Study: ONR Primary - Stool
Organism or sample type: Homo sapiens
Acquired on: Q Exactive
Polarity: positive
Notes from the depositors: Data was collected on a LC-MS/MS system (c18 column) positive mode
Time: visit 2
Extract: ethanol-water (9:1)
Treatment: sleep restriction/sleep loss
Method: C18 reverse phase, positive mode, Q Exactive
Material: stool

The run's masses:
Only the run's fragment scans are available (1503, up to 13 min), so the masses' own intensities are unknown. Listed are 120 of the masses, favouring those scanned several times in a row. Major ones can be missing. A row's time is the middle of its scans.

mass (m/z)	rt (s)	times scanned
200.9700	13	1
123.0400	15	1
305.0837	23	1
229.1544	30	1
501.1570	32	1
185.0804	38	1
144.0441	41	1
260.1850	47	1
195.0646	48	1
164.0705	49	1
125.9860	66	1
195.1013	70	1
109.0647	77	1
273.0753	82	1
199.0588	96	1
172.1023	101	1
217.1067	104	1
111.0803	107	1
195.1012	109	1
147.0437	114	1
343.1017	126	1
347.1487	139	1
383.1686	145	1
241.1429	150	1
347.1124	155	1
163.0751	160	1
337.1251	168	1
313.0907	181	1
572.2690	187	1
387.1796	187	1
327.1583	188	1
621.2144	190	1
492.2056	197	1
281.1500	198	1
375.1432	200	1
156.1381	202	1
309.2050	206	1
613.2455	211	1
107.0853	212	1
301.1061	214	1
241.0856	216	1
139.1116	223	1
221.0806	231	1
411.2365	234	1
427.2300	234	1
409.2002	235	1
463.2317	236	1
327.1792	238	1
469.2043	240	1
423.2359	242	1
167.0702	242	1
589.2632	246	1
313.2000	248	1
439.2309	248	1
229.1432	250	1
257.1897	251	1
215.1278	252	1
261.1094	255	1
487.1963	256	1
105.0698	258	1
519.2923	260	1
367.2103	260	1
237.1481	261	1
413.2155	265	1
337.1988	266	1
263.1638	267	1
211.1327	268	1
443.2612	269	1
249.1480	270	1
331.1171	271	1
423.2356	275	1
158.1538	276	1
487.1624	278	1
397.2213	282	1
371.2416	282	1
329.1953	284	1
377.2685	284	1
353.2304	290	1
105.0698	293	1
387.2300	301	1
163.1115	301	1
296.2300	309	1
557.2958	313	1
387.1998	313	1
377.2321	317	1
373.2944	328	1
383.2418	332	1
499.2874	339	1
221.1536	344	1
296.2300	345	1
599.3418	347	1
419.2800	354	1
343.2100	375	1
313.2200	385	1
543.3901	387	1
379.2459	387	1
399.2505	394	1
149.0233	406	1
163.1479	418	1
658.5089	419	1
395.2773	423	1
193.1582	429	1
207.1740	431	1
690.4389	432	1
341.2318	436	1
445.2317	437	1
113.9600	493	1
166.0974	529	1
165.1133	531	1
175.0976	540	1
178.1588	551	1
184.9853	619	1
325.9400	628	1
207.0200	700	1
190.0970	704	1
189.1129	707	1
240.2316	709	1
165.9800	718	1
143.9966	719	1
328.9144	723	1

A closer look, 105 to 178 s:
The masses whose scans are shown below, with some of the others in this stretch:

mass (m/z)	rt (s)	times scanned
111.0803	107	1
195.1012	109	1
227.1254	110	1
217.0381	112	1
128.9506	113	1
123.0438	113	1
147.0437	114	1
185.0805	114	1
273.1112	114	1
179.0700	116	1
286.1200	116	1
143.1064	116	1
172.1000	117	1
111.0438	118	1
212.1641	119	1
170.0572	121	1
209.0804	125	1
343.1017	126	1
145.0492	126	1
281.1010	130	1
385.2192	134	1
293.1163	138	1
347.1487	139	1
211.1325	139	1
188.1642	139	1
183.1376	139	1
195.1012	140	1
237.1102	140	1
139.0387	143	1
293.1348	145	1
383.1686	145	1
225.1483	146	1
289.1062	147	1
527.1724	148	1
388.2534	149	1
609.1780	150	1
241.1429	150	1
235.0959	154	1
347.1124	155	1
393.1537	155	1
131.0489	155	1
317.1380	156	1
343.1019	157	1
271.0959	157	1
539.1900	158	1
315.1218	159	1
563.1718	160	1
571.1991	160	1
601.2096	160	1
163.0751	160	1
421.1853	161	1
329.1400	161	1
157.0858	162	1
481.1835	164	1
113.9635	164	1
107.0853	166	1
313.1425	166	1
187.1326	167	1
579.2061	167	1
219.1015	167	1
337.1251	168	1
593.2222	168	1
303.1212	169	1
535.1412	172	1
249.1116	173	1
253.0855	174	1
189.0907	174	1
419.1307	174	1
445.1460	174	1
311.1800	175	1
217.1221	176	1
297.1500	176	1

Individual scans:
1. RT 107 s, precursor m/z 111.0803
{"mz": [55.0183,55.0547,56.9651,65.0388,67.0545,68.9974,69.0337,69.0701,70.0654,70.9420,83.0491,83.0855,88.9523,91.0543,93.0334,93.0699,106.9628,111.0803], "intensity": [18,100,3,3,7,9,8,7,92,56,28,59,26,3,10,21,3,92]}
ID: Precursor loses H2O to 93.0699, CO to 83.0855, C2H4 to 83.0491, C4H8 to 55.0183. By mass alone: 93.0699 C7H9+, 83.0855 C6H11+, 83.0491 C5H7O+, 70.0654 C4H8N+, 69.0701 C5H9+, 69.0337 C4H5O+, 67.0545 C5H7+, 55.0547 C4H7+, 55.0183 C3H3O+. Commonly read as 70.0654 (proline immonium), though other structures fit.

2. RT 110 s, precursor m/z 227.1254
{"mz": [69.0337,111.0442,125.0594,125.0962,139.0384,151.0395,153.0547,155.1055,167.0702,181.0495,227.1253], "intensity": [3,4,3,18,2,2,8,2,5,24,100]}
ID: By mass alone: 153.0547 C8H9O3+.

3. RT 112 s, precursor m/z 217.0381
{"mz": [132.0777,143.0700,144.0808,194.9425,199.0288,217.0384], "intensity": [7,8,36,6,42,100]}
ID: Precursor loses H2O to 199.0288. By mass alone: 143.0700 C7H11O3+.

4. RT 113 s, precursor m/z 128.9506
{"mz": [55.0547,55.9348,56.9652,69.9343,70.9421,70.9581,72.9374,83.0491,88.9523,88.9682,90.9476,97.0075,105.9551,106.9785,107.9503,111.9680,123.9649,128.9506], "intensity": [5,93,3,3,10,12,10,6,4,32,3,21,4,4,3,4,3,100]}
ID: Reads as inorganic or metal-containing ion.

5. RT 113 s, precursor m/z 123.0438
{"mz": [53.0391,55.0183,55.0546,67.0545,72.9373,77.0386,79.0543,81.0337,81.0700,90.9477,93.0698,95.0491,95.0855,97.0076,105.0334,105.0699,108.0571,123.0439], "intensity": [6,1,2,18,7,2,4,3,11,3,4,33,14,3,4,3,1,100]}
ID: C7H7O2+; most likely C7H6O2 as [M+H]+. No structure assigned.
Assigned peaks:
- 123.0439: C7H7O2+ precursor
- 105.0334: C7H5O+
- 95.0491: C6H7O+
- 81.0337: C5H5O+
- 79.0543: C6H7+
- 77.0386: C6H5+
- 67.0545: C5H7+
- 53.0391: C4H5+

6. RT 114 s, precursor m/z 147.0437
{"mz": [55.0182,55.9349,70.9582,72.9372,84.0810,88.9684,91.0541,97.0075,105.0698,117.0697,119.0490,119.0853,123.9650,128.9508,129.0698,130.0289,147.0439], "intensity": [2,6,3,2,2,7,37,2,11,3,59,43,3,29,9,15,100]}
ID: The ion is C9H7O2+. Possibly formed in the source.

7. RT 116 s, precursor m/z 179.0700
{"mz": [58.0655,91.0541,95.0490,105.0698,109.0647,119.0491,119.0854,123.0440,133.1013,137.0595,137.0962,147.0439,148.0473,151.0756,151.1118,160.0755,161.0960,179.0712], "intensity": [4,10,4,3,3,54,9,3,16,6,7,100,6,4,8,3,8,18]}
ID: [M+H]+ of C10H10O3; a weak lead is Methyl 4-hydroxycinnamate, COC(=O)C=Cc1ccc(O)cc1 or something close to it.
Ranked candidates for C10H10O3 [M+H]+:
- Methyl 4-hydroxycinnamate, COC(=O)C=Cc1ccc(O)cc1 0.39
- Coniferyl aldehyde, COc1cc(C=CC=O)ccc1O 0.07
- not listed 0.54
Assigned peaks:
- 179.0712: C10H11O3+ precursor
- 147.0439: C9H7O2+
- 137.0595: C8H9O2+
- 119.0491: C8H7O+
- 91.0541: C7H7+

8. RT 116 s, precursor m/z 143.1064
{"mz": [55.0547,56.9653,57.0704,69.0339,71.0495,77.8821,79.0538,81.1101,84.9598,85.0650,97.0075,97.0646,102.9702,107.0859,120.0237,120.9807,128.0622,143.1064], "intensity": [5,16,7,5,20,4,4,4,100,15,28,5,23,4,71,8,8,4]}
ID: The ion is C8H15O2+. Much of the strong signal is not assigned to this ion.

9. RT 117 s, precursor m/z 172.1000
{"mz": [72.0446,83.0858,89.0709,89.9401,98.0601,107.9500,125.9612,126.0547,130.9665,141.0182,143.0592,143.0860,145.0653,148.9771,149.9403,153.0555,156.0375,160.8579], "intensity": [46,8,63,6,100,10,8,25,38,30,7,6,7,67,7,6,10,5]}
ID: By mass alone: 143.0860 C11H11+.

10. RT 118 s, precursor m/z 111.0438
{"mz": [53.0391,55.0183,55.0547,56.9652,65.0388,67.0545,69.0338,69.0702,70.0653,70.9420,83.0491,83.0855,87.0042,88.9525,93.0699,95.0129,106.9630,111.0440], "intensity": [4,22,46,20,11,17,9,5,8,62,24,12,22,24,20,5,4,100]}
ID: Precursor loses CO to 83.0491, C2H2O to 69.0338, CO2 to 67.0545, CH2O2 to 65.0388. By mass alone: 95.0129 C5H3O2+, 83.0491 C5H7O+, 69.0338 C4H5O+, 67.0545 C5H7+, 65.0388 C5H5+, 55.0547 C4H7+, 55.0183 C3H3O+, 53.0391 C4H5+.

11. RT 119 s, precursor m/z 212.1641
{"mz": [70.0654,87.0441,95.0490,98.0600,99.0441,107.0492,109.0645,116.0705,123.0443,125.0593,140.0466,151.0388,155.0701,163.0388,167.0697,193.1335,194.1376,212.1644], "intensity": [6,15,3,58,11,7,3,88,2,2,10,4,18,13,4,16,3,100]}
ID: C12H22NO2+; most likely C12H21NO2 as [M+H]+. No structure assigned.
Ranked candidates for C12H21NO2 [M+H]+:
- 4-[2-(cyclohexen-1-yl)ethylamino]butanoic acid, O=C(O)CCCNCCC1=CCCCC1 0.14
- not listed 0.86
Assigned peaks:
- 212.1644: C12H22NO2+ precursor
- 116.0705: C5H10NO2+
- 107.0492: C7H7O+
- 99.0441: C5H7O2+
- 98.0600: C5H8NO+
- 87.0441: C4H7O2+
- 70.0654: C4H8N+

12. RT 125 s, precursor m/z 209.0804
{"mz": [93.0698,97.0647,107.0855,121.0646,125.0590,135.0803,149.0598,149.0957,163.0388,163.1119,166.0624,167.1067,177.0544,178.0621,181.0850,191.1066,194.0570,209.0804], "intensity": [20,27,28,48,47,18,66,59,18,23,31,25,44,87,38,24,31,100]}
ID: Precursor ion composition C11H13O4+; no structure assigned.
Assigned peaks:
- 209.0804: C11H13O4+ precursor
- 194.0570: C10H10O4+•
- 181.0850: C10H13O3+
- 178.0621: C10H10O3+•
- 177.0544: C10H9O3+
- 166.0624: C9H10O3+•
- 163.0388: C9H7O3+
- 149.0598: C9H9O2+
- 135.0803: C9H11O+
- 125.0590: C7H9O2+
- 121.0646: C8H9O+
- 107.0855: C8H11+
- 97.0647: C6H9O+
- 93.0698: C7H9+

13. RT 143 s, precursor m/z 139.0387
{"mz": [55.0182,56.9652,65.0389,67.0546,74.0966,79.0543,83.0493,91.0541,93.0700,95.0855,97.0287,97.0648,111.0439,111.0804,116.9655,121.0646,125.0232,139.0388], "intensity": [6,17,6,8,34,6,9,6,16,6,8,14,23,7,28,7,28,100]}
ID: The ion is C7H7O3+.

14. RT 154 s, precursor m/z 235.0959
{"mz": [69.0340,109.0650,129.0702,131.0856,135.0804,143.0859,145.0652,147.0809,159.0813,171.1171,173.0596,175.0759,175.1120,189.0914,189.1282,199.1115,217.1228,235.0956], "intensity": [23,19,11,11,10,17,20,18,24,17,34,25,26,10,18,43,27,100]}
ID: The ion is C13H15O4+.
Assigned peaks:
- 235.0956: C13H15O4+ precursor
- 189.0914: C12H13O2+
- 175.0759: C11H11O2+
- 173.0596: C11H9O2+
- 159.0813: C11H11O+
- 147.0809: C10H11O+
- 145.0652: C10H9O+
- 143.0859: C11H11+
- 135.0804: C9H11O+
- 131.0856: C10H11+
- 129.0702: C10H9+
- 109.0650: C7H9O+
- 69.0340: C4H5O+

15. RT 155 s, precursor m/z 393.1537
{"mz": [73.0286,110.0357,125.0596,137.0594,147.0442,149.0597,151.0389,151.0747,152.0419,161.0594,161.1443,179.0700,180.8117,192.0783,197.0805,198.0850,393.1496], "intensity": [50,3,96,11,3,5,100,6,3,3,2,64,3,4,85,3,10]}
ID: The ion is C20H25O8+. Class: Organooxygen compounds.
Assigned peaks:
- 393.1496: C20H25O8+ precursor
- 197.0805: C10H13O4+
- 179.0700: C10H11O3+
- 151.0747: C9H11O2+
- 151.0389: C8H7O3+
- 149.0597: C9H9O2+
- 137.0594: C8H9O2+
- 125.0596: C7H9O2+
- 73.0286: C3H5O2+

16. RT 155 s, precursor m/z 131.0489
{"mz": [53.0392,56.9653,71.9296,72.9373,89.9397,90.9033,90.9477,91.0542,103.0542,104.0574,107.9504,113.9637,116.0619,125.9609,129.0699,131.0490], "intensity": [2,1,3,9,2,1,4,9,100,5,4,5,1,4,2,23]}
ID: The ion is C9H7O+. Class: Cinnamic acids and derivatives. Possibly formed in the source.
Assigned peaks:
- 131.0490: C9H7O+ precursor
- 103.0542: C8H7+

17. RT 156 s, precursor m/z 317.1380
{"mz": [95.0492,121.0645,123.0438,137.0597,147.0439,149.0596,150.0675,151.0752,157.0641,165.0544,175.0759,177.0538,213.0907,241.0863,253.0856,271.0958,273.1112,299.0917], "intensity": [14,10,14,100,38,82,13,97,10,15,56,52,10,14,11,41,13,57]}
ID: The ion is C18H21O5+.
Assigned peaks:
- 273.1112: C16H17O4+
- 271.0958: C16H15O4+
- 253.0856: C16H13O3+
- 241.0863: C15H13O3+
- 213.0907: C14H13O2+
- 177.0538: C10H9O3+
- 175.0759: C11H11O2+
- 165.0544: C9H9O3+
- 157.0641: C11H9O+
- 151.0752: C9H11O2+
- 150.0675: C9H10O2+•
- 149.0596: C9H9O2+
- 147.0439: C9H7O2+
- 137.0597: C8H9O2+
- 123.0438: C7H7O2+
- 121.0645: C8H9O+
- 95.0492: C6H7O+

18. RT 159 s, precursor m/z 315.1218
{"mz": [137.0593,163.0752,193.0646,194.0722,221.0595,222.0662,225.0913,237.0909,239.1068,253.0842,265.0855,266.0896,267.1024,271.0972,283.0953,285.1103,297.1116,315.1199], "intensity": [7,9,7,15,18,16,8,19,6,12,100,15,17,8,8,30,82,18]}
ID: The ion is C18H19O5+.
Assigned peaks:
- 315.1199: C18H19O5+ precursor
- 297.1116: C18H17O4+
- 271.0972: C16H15O4+
- 267.1024: C17H15O3+
- 265.0855: C17H13O3+
- 239.1068: C16H15O2+
- 237.0909: C16H13O2+
- 225.0913: C15H13O2+
- 221.0595: C15H9O2+
- 194.0722: C14H10O+•
- 193.0646: C14H9O+
- 163.0752: C10H11O2+
- 137.0593: C8H9O2+

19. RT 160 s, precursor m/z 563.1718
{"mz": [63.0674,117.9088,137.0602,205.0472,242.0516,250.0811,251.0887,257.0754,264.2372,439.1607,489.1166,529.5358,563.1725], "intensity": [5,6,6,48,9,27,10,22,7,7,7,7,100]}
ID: The ion is C25H32NaO13+.
Assigned peaks:
- 563.1725: C25H32NaO13+ precursor
- 439.1607: C21H27O10+
- 251.0887: C11H16NaO5+
- 250.0811: C11H15NaO5+•
- 205.0472: C9H10NaO4+
- 137.0602: C8H9O2+

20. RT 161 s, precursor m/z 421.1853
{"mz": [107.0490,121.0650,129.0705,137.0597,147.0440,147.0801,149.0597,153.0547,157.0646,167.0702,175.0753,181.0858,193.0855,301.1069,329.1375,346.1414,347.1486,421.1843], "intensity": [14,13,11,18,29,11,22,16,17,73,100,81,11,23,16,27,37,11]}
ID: C22H29O8+; most likely C22H28O8 as [M+H]+. No structure assigned.
Assigned peaks:
- 421.1843: C22H29O8+ precursor
- 347.1486: C19H23O6+
- 346.1414: C19H22O6+•
- 329.1375: C19H21O5+
- 301.1069: C17H17O5+
- 193.0855: C11H13O3+
- 181.0858: C10H13O3+
- 175.0753: C11H11O2+
- 167.0702: C9H11O3+
- 157.0646: C11H9O+
- 153.0547: C8H9O3+
- 149.0597: C9H9O2+
- 147.0801: C10H11O+
- 147.0440: C9H7O2+
- 137.0597: C8H9O2+
- 129.0705: C10H9+
- 121.0650: C8H9O+
- 107.0490: C7H7O+

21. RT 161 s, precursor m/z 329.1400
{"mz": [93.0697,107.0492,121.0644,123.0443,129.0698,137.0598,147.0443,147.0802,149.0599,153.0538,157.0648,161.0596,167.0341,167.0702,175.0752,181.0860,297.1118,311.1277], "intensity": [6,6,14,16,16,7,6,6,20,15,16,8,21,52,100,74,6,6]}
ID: Formula candidates: C16H25O5S+ 0.70. Under C16H25O5S+: peaks explained: 181.0860 C10H13O3+, 175.0752 C11H11O2+, 167.0702 C9H11O3+, 167.0341 C8H7O4+, 161.0596 C10H9O2+, 157.0648 C11H9O+, 153.0538 C8H9O3+, 149.0599 C9H9O2+, 147.0802 C10H11O+, 147.0443 C9H7O2+, 137.0598 C8H9O2+, 129.0698 C10H9+, 123.0443 C7H7O2+, 121.0644 C8H9O+, 107.0492 C7H7O+, 93.0697 C7H9+.

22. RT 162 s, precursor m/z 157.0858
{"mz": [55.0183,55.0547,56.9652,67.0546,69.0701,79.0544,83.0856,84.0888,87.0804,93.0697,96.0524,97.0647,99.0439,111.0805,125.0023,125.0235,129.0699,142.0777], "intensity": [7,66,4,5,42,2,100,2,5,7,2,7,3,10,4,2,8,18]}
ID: The ion is C8H13O3+.
Assigned peaks:
- 111.0805: C7H11O+
- 97.0647: C6H9O+
- 93.0697: C7H9+
- 87.0804: C5H11O+
- 83.0856: C6H11+
- 69.0701: C5H9+
- 67.0546: C5H7+
- 55.0547: C4H7+
- 55.0183: C3H3O+

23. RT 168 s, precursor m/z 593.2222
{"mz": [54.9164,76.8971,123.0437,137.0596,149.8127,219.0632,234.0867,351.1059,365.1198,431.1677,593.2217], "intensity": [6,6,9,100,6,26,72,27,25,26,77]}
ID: [M+Na]+ of C27H38O13; a weak lead is COc1cc(C(O)C(CO)Oc2c(OC)cc(CCCO)cc2OC)ccc1OC1OC(CO)C(O)C(O)C1O or something close to it. Class: Lignan glycosides.
Ranked candidates for C27H38O13 [M+Na]+:
- COc1cc(C(O)C(CO)Oc2c(OC)cc(CCCO)cc2OC)ccc1OC1OC(CO)C(O)C(O)C1O 0.22
- not listed 0.78
Assigned peaks:
- 593.2217: C27H38NaO13+ precursor
- 431.1677: C21H28NaO8+
- 365.1198: C16H22NaO8+
- 351.1059: C15H20NaO8+
- 234.0867: C11H15NaO4+•
- 219.0632: C10H12NaO4+
- 137.0596: C8H9O2+
- 123.0437: C7H7O2+

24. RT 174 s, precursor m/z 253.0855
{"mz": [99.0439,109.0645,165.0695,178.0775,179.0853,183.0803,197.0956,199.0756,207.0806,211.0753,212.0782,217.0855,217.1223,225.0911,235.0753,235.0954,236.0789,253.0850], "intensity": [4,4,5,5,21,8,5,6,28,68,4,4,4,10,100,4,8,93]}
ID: The ion is C16H13O3+.
Assigned peaks:
- 253.0850: C16H13O3+ precursor
- 235.0753: C16H11O2+
- 225.0911: C15H13O2+
- 211.0753: C14H11O2+
- 207.0806: C15H11O+
- 199.0756: C13H11O2+
- 197.0956: C14H13O+
- 183.0803: C13H11O+
- 179.0853: C14H11+
- 165.0695: C13H9+

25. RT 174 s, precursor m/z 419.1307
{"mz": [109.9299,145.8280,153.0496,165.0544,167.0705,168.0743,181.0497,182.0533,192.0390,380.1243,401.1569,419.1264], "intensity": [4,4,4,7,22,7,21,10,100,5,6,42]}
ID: C19H24NaO9+; most likely C19H24O9 as [M+Na]+. No structure assigned.
Ranked candidates for C19H24O9 [M+Na]+:
- COc1cc(C(O)C(CO)Oc2c(OC)cc(O)cc2OC)cc(OC)c1O (in silico) 0.21
- not listed 0.79
Assigned peaks:
- 419.1264: C19H24NaO9+ precursor
- 192.0390: C8H9NaO4+•
- 181.0497: C9H9O4+
- 167.0705: C9H11O3+
- 165.0544: C9H9O3+

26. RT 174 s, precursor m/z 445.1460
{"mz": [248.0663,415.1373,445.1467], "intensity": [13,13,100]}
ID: The ion is C21H26NaO9+.
Assigned peaks:
- 445.1467: C21H26NaO9+ precursor
- 415.1373: C20H24NaO8+
- 248.0663: C11H13NaO5+•

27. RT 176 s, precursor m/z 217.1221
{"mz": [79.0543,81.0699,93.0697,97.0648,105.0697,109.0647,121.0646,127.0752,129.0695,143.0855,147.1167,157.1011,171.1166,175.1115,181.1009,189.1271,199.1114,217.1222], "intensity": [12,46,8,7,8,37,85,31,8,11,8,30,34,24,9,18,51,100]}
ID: The ion is C14H17O2+.
Assigned peaks:
- 217.1222: C14H17O2+ precursor
- 199.1114: C14H15O+
- 189.1271: C13H17O+
- 181.1009: C14H13+
- 175.1115: C12H15O+
- 171.1166: C13H15+
- 157.1011: C12H13+
- 147.1167: C11H15+
- 143.0855: C11H11+
- 129.0695: C10H9+
- 127.0752: C7H11O2+
- 121.0646: C8H9O+
- 109.0647: C7H9O+
- 105.0697: C8H9+
- 97.0648: C6H9O+
- 93.0697: C7H9+
- 81.0699: C6H9+
- 79.0543: C6H7+

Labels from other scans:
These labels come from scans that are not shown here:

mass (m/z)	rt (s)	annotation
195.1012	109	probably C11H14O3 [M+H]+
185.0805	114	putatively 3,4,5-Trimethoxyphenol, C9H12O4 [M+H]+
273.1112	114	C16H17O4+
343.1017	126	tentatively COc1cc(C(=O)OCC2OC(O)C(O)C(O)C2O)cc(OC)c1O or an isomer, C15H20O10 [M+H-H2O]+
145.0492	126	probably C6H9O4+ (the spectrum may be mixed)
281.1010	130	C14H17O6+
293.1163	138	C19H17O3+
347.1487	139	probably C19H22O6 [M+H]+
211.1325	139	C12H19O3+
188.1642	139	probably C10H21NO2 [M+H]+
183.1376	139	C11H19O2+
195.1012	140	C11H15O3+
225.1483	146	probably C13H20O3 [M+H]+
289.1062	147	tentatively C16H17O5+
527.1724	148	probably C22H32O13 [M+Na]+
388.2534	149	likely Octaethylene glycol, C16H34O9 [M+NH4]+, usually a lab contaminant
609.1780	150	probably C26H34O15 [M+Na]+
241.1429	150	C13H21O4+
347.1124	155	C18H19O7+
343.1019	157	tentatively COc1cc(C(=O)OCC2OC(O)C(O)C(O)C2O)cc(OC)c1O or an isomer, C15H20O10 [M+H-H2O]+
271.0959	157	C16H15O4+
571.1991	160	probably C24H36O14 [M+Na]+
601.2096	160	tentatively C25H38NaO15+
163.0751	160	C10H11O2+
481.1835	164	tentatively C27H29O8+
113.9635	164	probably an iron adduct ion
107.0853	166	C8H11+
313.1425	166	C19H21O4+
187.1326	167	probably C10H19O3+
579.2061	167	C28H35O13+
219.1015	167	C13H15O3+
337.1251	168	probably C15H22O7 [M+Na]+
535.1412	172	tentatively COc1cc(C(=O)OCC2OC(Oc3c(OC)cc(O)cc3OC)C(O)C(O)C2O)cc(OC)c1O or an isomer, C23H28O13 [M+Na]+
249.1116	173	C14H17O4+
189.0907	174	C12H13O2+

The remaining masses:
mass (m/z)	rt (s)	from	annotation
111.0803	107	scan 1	unassigned
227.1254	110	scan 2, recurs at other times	unassigned (perhaps background, or a peak's tail)
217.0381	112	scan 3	unassigned
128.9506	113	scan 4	probably an inorganic or metal-containing ion
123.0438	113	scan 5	probably C7H6O2 [M+H]+
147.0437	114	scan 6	probably C9H7O2+
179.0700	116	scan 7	tentatively Methyl 4-hydroxycinnamate or an isomer, C10H10O3 [M+H]+
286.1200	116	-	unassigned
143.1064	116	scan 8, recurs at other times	probably C8H15O2+ (the spectrum may be mixed) (perhaps background, or a peak's tail)
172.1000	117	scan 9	unassigned
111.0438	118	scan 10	unassigned
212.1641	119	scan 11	probably C12H21NO2 [M+H]+
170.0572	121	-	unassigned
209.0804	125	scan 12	C11H13O4+
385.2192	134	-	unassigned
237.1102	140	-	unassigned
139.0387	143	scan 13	probably C7H7O3+
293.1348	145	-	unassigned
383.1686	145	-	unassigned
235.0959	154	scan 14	C13H15O4+
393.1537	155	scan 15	C20H25O8+
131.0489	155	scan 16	C9H7O+
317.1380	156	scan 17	C18H21O5+
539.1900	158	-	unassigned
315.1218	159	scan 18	C18H19O5+
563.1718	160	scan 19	C25H32NaO13+
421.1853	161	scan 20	probably C22H28O8 [M+H]+
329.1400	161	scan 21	unassigned
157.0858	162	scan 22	C8H13O3+
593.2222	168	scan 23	tentatively COc1cc(C(O)C(CO)Oc2c(OC)cc(CCCO)cc2OC)ccc1OC1OC(CO)C(O)C(O)C1O or an isomer, C27H38O13 [M+Na]+
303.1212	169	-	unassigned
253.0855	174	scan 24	C16H13O3+
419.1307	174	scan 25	probably C19H24O9 [M+Na]+
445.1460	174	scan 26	C21H26NaO9+
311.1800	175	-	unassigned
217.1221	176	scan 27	C14H17O2+
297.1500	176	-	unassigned